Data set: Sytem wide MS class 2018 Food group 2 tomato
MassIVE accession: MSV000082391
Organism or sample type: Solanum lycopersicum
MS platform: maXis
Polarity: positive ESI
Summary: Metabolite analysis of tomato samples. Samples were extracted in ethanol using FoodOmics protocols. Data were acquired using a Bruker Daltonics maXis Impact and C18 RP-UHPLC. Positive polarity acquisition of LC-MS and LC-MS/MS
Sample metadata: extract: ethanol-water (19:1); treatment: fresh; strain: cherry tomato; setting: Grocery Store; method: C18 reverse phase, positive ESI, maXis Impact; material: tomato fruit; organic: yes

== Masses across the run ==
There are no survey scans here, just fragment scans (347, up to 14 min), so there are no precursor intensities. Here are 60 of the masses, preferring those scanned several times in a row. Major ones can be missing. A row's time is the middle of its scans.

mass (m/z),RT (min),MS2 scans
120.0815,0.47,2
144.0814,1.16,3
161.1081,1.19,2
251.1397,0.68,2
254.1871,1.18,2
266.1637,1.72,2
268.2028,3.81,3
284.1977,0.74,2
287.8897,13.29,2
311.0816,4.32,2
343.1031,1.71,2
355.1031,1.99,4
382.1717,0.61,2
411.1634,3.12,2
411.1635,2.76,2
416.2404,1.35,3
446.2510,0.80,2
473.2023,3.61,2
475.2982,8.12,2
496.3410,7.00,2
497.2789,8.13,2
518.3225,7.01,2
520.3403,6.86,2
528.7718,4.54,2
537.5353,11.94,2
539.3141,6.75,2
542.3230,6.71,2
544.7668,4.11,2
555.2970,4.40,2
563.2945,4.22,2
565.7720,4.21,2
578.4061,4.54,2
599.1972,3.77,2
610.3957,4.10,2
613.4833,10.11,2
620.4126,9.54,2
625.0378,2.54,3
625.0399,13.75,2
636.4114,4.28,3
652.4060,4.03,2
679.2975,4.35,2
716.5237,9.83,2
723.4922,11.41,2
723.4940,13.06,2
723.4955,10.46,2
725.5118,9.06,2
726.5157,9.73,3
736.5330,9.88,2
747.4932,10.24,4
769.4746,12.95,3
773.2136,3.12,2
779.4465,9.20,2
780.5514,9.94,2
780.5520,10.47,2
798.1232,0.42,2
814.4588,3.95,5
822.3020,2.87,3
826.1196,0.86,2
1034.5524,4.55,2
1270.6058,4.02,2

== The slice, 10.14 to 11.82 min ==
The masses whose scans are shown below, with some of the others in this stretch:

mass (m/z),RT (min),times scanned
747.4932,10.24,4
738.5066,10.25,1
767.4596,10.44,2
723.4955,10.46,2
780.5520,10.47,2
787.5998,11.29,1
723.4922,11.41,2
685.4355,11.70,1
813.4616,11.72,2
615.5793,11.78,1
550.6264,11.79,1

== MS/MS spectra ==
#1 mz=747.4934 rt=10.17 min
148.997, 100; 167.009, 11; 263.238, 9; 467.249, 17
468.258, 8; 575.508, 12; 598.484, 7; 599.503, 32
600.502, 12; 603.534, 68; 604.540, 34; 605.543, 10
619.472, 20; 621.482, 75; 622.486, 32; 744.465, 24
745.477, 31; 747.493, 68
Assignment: Ion C41H73NaO8P+, likely [M+Na]+ of C41H73O8P; structure open. Estimated probability 0.96.

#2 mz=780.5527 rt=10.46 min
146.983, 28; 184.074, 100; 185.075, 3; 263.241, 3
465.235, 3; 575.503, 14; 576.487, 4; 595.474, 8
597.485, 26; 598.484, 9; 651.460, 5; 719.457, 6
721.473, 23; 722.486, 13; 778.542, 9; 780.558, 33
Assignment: Tentative composition C42H80NNaO8P+. Estimated probability 0.62.

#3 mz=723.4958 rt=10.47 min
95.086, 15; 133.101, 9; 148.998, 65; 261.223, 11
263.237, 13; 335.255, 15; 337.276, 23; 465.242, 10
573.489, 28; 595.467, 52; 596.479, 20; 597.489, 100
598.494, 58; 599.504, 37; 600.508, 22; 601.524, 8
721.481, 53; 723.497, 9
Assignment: Ion C41H72O8P+, likely [M+H]+ of C41H71O8P; structure open. Another ion of the same compound would help confirm this. Estimated probability 0.83.

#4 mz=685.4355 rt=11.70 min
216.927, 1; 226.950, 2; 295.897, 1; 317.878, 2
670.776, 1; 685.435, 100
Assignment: The ion is C42H63NaO4P+. Another ion of the same compound would help confirm this.

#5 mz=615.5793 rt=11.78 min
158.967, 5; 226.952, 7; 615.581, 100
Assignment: Reads as inorganic or metal-containing ion. A better scan would help confirm this. Estimated probability 0.78.

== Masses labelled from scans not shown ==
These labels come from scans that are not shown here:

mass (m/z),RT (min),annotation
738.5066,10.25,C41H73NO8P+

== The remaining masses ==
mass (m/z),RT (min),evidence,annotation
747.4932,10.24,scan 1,probably C41H73O8P [M+Na]+
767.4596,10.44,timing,probably [M+2Na-H]+ of the molecule that gives 723.4955 (C41H71O8P)
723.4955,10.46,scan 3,probably C41H71O8P [M+H]+
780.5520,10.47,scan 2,tentatively C42H80NNaO8P+
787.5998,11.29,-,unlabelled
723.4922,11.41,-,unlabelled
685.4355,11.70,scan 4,probably C42H63NaO4P+
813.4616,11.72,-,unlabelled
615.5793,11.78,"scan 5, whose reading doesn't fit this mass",unlabelled
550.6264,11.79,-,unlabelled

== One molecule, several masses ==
- At 10.46 min, 2 masses probably come from one molecule, C41H71O8P: 723.4955 [M+H]+ and 767.4596 [M+2Na-H]+.